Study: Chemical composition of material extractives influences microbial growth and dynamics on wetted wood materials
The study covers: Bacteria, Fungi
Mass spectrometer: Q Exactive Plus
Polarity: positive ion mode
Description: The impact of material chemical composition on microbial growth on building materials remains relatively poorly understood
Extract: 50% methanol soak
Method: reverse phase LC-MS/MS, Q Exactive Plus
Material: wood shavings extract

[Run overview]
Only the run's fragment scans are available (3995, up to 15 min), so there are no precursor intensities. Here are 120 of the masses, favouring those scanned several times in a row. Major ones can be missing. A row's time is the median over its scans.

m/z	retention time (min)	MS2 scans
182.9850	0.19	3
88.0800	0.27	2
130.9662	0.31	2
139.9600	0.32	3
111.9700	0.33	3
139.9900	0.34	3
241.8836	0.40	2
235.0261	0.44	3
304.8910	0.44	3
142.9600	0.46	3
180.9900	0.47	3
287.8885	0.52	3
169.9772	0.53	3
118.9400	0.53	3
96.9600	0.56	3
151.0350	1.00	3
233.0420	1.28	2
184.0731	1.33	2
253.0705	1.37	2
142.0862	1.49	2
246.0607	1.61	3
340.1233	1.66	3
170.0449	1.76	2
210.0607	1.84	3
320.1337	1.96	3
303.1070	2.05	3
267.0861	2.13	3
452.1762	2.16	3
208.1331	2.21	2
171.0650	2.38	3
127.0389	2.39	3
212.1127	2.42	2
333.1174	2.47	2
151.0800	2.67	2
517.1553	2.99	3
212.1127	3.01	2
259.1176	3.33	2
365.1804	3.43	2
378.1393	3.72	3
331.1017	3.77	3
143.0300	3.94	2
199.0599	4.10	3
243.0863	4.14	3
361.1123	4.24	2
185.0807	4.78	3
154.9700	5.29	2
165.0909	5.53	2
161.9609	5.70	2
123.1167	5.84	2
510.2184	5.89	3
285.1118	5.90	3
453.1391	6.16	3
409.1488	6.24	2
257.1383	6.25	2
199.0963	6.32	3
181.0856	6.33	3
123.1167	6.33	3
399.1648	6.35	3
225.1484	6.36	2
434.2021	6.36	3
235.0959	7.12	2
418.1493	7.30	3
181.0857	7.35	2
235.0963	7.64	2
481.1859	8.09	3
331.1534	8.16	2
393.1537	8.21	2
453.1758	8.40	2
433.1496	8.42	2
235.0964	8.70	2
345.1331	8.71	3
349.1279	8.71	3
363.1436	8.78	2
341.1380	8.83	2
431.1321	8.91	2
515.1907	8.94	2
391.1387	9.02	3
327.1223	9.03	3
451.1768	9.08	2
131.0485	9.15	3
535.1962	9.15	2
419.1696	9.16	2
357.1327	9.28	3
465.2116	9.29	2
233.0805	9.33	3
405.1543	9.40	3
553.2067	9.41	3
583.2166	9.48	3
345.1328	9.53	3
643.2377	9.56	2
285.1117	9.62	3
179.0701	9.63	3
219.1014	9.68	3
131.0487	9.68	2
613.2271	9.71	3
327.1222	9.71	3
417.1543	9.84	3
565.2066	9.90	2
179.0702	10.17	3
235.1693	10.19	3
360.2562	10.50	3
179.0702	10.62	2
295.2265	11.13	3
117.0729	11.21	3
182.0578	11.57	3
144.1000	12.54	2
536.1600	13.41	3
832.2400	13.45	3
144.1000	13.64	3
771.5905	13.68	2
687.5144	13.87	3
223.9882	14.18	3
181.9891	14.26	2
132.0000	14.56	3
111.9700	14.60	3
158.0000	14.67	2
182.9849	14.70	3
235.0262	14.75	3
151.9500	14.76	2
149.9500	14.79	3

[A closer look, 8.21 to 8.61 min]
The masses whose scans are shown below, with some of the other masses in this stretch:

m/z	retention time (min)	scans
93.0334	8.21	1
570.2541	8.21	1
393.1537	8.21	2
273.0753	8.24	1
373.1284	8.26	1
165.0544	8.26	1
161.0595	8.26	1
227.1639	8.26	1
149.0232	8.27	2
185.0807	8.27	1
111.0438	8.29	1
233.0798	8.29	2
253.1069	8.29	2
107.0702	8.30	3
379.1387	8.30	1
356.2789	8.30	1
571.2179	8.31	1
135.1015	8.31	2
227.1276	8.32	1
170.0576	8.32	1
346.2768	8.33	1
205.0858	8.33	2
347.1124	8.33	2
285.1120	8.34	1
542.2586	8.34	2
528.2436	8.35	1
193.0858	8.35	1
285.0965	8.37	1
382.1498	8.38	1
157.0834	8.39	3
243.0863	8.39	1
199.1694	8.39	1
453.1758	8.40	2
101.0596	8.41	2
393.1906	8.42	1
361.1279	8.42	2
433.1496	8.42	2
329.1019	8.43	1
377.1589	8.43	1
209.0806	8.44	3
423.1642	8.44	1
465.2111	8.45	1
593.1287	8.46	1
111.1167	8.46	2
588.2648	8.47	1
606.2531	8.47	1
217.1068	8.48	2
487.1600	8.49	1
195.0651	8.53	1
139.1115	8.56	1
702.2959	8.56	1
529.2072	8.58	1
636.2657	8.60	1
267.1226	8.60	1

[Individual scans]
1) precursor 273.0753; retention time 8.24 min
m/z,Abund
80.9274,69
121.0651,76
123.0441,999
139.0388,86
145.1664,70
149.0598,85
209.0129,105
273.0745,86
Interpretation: Best ion formula, uncertain: C15H13O5+. Confidence 0.74.

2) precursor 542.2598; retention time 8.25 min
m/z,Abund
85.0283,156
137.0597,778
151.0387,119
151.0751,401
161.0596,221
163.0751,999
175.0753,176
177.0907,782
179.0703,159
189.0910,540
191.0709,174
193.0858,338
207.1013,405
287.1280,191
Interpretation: Ion C26H40NO11+, likely [M+NH4]+ of C26H36O11; structure open. Confidence 0.79.
Possible structures for C26H36O11 [M+NH4]+ (probability):
  Secoisolariciresinol monoglucoside, COc1cc(CC(CO)C(COC2OC(CO)C(O)C(O)C2O)Cc2ccc(O)c(OC)c2)ccc1O: 14%
  COc1cc(CCC(OC2OC(CO)C(O)C(O)C2O)C(O)CCCc2ccc(O)c(O)c2)ccc1O: 7%
  COc1cc(C(O)C(CO)Oc2ccc(CCCO)cc2CO)ccc1OC1OC(C)C(O)C(O)C1O: 7%
  COc1cc(CC(CO)C(CO)Cc2ccc(OC3OC(CO)C(O)C(O)C3O)c(OC)c2)ccc1O: 6%
  other: 66%

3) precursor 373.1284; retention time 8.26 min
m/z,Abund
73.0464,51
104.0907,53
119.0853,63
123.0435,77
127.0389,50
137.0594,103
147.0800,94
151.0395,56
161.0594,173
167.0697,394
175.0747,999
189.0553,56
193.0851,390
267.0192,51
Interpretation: Fragment formulas: 193.0851 C11H13O3+, 175.0747 C11H11O2+, 167.0697 C9H11O3+, 161.0594 C10H9O2+. Best ion formula, uncertain: C20H21O7+. Confidence 0.80.

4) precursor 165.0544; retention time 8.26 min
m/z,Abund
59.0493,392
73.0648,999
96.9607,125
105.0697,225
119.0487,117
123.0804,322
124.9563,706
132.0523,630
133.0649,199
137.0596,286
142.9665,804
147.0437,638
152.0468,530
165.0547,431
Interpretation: Mass differences fit H2O to 147.0437, CO to 137.0596, CH2O2 to 119.0487. Assigned ions: 147.0437 C9H7O2+, 137.0596 C8H9O2+, 119.0487 C8H7O+. Ion formula C9H9O3+; adduct and structure open.

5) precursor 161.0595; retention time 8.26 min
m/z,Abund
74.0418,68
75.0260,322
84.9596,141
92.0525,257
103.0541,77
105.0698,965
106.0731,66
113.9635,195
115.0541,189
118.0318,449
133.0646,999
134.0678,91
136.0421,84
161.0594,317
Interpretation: Ion formula C10H9O2+; adduct and structure open. Confidence 1.00.

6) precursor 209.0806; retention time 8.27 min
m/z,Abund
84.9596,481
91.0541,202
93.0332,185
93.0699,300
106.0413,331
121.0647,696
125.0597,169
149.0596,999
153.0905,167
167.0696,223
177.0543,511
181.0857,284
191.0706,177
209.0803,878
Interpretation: Mass differences fit CO to 181.0857, CH4O to 177.0543, C2H2O to 167.0696, C2H4O2 to 149.0596. Ion formula C11H13O4+; adduct and structure open. This scan alone may not settle the call. Confidence 0.98.

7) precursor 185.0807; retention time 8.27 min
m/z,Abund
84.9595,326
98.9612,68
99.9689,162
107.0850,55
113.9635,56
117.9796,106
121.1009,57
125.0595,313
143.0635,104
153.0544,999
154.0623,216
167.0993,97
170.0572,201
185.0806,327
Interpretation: Fragment formulas: 153.0544 C8H9O3+, 125.0595 C7H9O2+, 107.0850 C8H11+. Ion C9H13O4+, likely [M+H]+ of C9H12O4; structure open. Confidence 0.99.

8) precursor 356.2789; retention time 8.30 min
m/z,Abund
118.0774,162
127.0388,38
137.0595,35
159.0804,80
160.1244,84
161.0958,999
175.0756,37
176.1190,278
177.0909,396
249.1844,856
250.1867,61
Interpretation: Assigned product ions: 177.0909 C11H13O2+, 161.0958 C11H13O+, 159.0804 C11H11O+. Tentatively 1,4-bis(2-tert-butylperoxypropan-2-yl)benzene, CC(C)(C)OOC(C)(C)c1ccc(C(C)(C)OOC(C)(C)C)cc1 (C20H34O4, [M+NH4]+). Confidence 0.57.
Possible structures for C20H34O4 [M+NH4]+ (probability):
  1,4-bis(2-tert-butylperoxypropan-2-yl)benzene, CC(C)(C)OOC(C)(C)c1ccc(C(C)(C)OOC(C)(C)C)cc1: 57%
  other: 43%

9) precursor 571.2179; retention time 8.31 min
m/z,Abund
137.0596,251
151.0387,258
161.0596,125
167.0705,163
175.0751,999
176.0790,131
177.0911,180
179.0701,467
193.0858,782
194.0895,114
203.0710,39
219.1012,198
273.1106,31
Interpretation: Assigned product ions: 193.0858 C11H13O3+, 175.0751 C11H11O2+. Ion formula C30H35O11+; adduct and structure open. Confidence 0.97.

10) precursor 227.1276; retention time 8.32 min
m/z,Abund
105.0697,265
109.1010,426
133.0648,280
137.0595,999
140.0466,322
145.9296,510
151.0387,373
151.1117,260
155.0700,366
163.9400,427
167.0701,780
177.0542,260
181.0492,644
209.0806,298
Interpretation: Assigned product ions: 167.0701 C9H11O3+, 155.0700 C8H11O3+, 137.0595 C8H9O2+, 133.0648 C9H9O+, 109.1010 C8H13+, 105.0697 C8H9+. Ion C12H19O4+, likely [M+H]+ of C12H18O4; structure open. Confidence 0.96.

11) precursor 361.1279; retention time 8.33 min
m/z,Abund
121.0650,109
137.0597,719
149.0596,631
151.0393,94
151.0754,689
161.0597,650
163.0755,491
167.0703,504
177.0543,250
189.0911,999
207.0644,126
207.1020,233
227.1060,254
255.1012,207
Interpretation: Ion formula C19H21O7+; adduct and structure open. Confidence 0.99.

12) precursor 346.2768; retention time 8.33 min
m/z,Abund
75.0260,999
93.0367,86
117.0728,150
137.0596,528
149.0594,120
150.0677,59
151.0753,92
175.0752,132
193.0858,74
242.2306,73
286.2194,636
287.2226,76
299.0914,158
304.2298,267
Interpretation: Mass differences fit C3H6 to 304.2298. Ranked ion formulas (unconfirmed): C19H40NO2S+ 0.12.

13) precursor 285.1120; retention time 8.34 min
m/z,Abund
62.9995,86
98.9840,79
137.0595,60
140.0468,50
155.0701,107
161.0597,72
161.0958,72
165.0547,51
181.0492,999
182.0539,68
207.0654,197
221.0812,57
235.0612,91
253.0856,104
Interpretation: Ion C17H17O4+, likely [M+H]+ of C17H16O4; structure open. Confidence 0.94.
Possible structures for C17H16O4 [M+H]+ (probability):
  Alpinetin Methyl Ether, COc1cc(OC)c2c(c1)OC(c1ccccc1)CC2=O: 9%
  Flavokawain b, COc1cc(O)c(C(=O)C=Cc2ccccc2)c(OC)c1: 5%
  other: 86%

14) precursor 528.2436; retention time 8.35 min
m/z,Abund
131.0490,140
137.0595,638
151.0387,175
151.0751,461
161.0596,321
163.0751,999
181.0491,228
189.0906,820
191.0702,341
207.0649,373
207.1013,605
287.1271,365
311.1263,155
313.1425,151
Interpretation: Peaks explained: 207.1013 C12H15O3+, 207.0649 C11H11O4+, 189.0906 C12H13O2+, 163.0751 C10H11O2+, 151.0751 C9H11O2+, 137.0595 C8H9O2+. Ion C25H38NO11+, likely [M+NH4]+ of C25H34O11; structure open. Confidence 0.96.

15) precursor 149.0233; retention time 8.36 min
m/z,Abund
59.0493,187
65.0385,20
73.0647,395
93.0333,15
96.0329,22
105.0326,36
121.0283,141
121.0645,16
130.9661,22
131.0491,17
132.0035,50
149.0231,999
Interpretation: Mass differences fit CO to 121.0283. Best ion formula, uncertain: C8H5O3+. This scan alone may not settle the call.

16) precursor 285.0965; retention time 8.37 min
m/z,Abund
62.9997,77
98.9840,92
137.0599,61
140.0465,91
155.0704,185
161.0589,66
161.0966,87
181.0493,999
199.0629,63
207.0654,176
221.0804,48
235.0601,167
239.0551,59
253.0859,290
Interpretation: Ion C13H17O7+, likely [M+H]+ of C13H16O7; structure open. Confidence 0.97.

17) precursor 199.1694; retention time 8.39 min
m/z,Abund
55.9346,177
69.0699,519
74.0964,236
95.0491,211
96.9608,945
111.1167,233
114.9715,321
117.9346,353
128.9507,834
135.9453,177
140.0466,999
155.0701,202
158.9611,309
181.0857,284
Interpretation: Ion C12H23O2+, likely [M+H]+ of C12H22O2; structure open. Much of the strong signal is not assigned to this ion.

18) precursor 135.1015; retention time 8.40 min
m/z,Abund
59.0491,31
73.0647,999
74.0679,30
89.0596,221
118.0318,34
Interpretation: Mass differences fit C2H6O to 89.0596. [M+H]+ of C6H14O3, probably 2-(2-Ethoxyethoxy)ethanol, CCOCCOCCO. Confidence 0.80. Likely class: Organooxygen compounds.
Possible structures for C6H14O3 [M+H]+ (probability):
  2-(2-Ethoxyethoxy)ethanol, CCOCCOCCO: 80%
  other: 20%

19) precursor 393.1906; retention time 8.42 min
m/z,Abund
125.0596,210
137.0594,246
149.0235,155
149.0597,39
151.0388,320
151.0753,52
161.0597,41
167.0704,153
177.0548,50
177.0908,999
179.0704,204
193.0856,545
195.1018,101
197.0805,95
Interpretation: Fragments: 193.0856 C11H13O3+, 179.0704 C10H11O3+, 177.0908 C11H13O2+, 151.0388 C8H7O3+, 137.0594 C8H9O2+, 125.0596 C7H9O2+. Best ion formula, uncertain: C21H29O7+. Confidence 0.78.

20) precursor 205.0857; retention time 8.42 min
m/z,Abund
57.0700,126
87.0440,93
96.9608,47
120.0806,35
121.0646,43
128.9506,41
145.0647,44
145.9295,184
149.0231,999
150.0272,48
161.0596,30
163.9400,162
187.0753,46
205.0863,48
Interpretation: Mass differences fit C4H8 to 149.0231. Tentatively Monobutyl phthalate, CCCCOC(=O)c1ccccc1C(=O)O (C12H14O4, [M+H-H2O]+). Confidence 0.63.
Possible structures for C12H14O4 [M+H-H2O]+ (probability):
  Monobutyl phthalate, CCCCOC(=O)c1ccccc1C(=O)O: 63%
  other: 37%

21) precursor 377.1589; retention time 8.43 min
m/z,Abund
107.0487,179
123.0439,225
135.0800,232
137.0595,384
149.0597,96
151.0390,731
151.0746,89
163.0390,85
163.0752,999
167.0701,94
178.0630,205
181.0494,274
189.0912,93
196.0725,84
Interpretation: Ion C20H25O7+, likely [M+H]+ of C20H24O7; structure open. Confidence 0.88.
Possible structures for C20H24O7 [M+H]+ (probability):
  COc1cc(C(=O)C(CO)Oc2ccc(CCCO)cc2OC)ccc1O (in silico): 14%
  other: 86%

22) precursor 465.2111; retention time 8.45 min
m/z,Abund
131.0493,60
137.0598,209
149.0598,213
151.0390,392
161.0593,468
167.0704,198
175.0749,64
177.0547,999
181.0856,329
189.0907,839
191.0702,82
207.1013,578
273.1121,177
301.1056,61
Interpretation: Ranked ion formulas (unconfirmed): C24H33O9+ 0.75. Top candidate: [M+H]+ of C24H32O9.

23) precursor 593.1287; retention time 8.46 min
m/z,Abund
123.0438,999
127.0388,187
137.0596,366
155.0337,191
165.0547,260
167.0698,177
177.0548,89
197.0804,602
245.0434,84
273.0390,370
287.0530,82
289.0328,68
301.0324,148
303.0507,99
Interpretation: Best ion formula, uncertain: C30H25O13+. Confidence 0.68.
Possible structures for C30H24O13 [M+H]+ (probability):
  Fisetinidol-(4alpha->6)-ampelopsin, O=C1c2c(cc(O)c(C3c4ccc(O)cc4OC(c4ccc(O)c(O)c4)C3O)c2O)OC(c2cc(O)c(O)c(O)c2)C1O: 6%
  Oc1cc(O)c2c(c1)OC1(c3ccc(O)c(O)c3)OC1C2c1c(O)c(O)c(O)c2c1OC(c1ccc(O)c(O)c1)C(O)C2: 4%
  other: 90%

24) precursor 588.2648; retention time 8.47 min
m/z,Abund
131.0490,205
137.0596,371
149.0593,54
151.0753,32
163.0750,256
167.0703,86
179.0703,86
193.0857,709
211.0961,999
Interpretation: Tentatively COc1cc(C(O)C(CO)Oc2c(OC)cc(CCCO)cc2OC)ccc1OC1OC(CO)C(O)C(O)C1O or a related isomer (C27H38O13, [M+NH4]+). Confidence 0.52. Likely class: Lignan glycosides.

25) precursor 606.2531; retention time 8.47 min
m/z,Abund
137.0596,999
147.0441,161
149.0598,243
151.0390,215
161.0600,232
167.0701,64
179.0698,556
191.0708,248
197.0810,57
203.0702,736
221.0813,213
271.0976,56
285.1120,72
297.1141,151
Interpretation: Ranked ion formulas (unconfirmed): C30H40NO12+ 0.31.

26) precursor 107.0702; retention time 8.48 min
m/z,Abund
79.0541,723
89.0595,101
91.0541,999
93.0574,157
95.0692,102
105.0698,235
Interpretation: Mass differences fit H2O to 89.0595. Ion formula C4H11O3+; adduct and structure open. Much of the strong signal is not assigned to this ion.

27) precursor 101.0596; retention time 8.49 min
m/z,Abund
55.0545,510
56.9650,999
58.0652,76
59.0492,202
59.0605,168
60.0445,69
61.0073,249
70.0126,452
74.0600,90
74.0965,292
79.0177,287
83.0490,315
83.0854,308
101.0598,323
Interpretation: Mass differences fit H2O to 83.0490, C2H2O to 59.0492, CH2O2 to 55.0545. Assigned product ions: 83.0490 C5H7O+, 59.0492 C3H7O+, 55.0545 C4H7+. Ion C5H9O2+, likely [M+H]+ of C5H8O2; structure open. Much of the strong signal is not assigned to this ion.

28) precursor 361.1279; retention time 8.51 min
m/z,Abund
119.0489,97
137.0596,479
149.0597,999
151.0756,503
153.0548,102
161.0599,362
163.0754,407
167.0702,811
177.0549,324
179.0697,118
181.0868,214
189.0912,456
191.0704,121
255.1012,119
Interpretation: Ion C19H21O7+, likely [M+H]+ of C19H20O7; structure open. Confidence 0.81.

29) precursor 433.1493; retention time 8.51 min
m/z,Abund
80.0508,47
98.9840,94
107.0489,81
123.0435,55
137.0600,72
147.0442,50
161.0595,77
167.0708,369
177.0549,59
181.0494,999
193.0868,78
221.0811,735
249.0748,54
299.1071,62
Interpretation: Best ion formula, uncertain: C22H25O9+. Confidence 0.77.

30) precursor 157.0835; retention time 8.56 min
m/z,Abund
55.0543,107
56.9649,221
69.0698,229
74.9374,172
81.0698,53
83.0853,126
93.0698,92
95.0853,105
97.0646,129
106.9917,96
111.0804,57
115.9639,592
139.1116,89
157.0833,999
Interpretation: Best ion formula, uncertain: C6H14NaO3+. Another ion of the same compound would help confirm this.

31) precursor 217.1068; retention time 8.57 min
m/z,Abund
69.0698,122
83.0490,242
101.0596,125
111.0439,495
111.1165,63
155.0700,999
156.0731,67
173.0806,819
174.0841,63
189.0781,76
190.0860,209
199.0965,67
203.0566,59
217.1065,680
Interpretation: Tentatively Lactone G (AA-DEG), O=C1CCCCC(=O)OCCOCCO1 (C10H16O5, [M+H]+). Confidence 0.61.
Possible structures for C10H16O5 [M+H]+ (probability):
  Lactone G (AA-DEG), O=C1CCCCC(=O)OCCOCCO1: 61%
  other: 39%

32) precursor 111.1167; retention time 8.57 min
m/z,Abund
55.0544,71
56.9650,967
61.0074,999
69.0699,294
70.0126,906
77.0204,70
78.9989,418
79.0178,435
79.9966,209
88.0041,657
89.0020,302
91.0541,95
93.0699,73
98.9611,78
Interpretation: Mass differences fit C3H6 to 69.0699. Best ion formula, uncertain: C8H15+. May be an in-source fragment. Much of the strong signal is not assigned to this ion.

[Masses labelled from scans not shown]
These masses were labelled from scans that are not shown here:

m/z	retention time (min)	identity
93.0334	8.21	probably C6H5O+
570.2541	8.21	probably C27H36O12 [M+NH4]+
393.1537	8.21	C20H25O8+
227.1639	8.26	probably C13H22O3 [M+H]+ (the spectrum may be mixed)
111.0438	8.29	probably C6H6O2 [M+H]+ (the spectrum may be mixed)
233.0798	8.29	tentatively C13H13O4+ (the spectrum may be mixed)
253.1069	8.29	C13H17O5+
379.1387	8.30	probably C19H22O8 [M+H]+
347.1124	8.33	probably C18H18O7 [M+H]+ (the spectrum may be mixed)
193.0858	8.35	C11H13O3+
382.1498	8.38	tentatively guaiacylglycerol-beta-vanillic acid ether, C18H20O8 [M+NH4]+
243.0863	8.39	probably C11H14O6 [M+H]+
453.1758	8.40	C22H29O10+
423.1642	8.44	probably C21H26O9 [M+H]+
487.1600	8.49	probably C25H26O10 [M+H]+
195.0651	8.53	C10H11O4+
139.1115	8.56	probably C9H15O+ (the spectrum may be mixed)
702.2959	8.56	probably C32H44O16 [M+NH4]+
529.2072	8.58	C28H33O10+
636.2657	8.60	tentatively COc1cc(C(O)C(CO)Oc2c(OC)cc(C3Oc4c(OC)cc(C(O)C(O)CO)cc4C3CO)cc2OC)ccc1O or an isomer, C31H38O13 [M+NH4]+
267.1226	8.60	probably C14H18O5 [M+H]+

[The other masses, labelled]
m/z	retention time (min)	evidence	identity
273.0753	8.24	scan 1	tentatively C15H13O5+
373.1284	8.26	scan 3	tentatively C20H21O7+
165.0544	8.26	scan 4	probably C9H9O3+
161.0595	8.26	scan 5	C10H9O2+
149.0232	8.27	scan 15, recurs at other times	tentatively C8H5O3+ (perhaps background, or a peak's tail)
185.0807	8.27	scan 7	probably C9H12O4 [M+H]+
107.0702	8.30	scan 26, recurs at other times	probably C4H11O3+ (the spectrum may be mixed) (perhaps background, or a peak's tail)
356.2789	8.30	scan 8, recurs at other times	tentatively 1,4-bis(2-tert-butylperoxypropan-2-yl)benzene, C20H34O4 [M+NH4]+, usually a lab contaminant (perhaps background, or a peak's tail)
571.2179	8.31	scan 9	C30H35O11+
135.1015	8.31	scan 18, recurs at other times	likely 2-(2-Ethoxyethoxy)ethanol, C6H14O3 [M+H]+, usually a lab contaminant (perhaps background, or a peak's tail)
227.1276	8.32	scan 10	probably C12H18O4 [M+H]+
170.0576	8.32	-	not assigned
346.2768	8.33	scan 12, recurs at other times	not assigned (perhaps background, or a peak's tail)
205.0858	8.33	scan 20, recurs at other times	tentatively Monobutyl phthalate, C12H14O4 [M+H-H2O]+, usually a lab contaminant (perhaps background, or a peak's tail)
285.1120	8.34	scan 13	probably C17H16O4 [M+H]+
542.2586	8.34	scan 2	probably C26H36O11 [M+NH4]+
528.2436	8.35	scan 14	probably C25H34O11 [M+NH4]+
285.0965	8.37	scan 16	probably C13H16O7 [M+H]+
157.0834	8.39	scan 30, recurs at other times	tentatively C6H14NaO3+ (perhaps background, or a peak's tail)
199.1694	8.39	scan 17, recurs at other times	probably C12H22O2 [M+H]+ (the spectrum may be mixed) (perhaps background, or a peak's tail)
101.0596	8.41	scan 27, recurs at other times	probably C5H8O2 [M+H]+ (the spectrum may be mixed) (perhaps background, or a peak's tail)
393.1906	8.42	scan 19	tentatively C21H29O7+
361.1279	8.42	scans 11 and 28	probably C19H20O7 [M+H]+
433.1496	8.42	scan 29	tentatively C22H25O9+
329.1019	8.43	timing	probably [M+H-2H2O]+ of the molecule that gives 382.1498 (tentatively guaiacylglycerol-beta-vanillic acid ether)
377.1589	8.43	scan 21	probably C20H24O7 [M+H]+
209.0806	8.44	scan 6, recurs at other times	probably C11H13O4+ (perhaps background, or a peak's tail)
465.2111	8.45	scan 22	not assigned
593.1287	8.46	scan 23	tentatively C30H25O13+
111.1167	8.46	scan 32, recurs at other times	tentatively C8H15+ (the spectrum may be mixed) (perhaps background, or a peak's tail)
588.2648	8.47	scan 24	tentatively COc1cc(C(O)C(CO)Oc2c(OC)cc(CCCO)cc2OC)ccc1OC1OC(CO)C(O)C(O)C1O or an isomer, C27H38O13 [M+NH4]+
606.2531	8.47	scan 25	not assigned
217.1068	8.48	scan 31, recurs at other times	tentatively Lactone G (AA-DEG), C10H16O5 [M+H]+, usually a lab contaminant (perhaps background, or a peak's tail)

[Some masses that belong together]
- At 8.38 min, 2 masses probably come from one molecule, tentatively guaiacylglycerol-beta-vanillic acid ether (C18H20O8): 382.1498 [M+NH4]+ and 329.1019 [M+H-2H2O]+.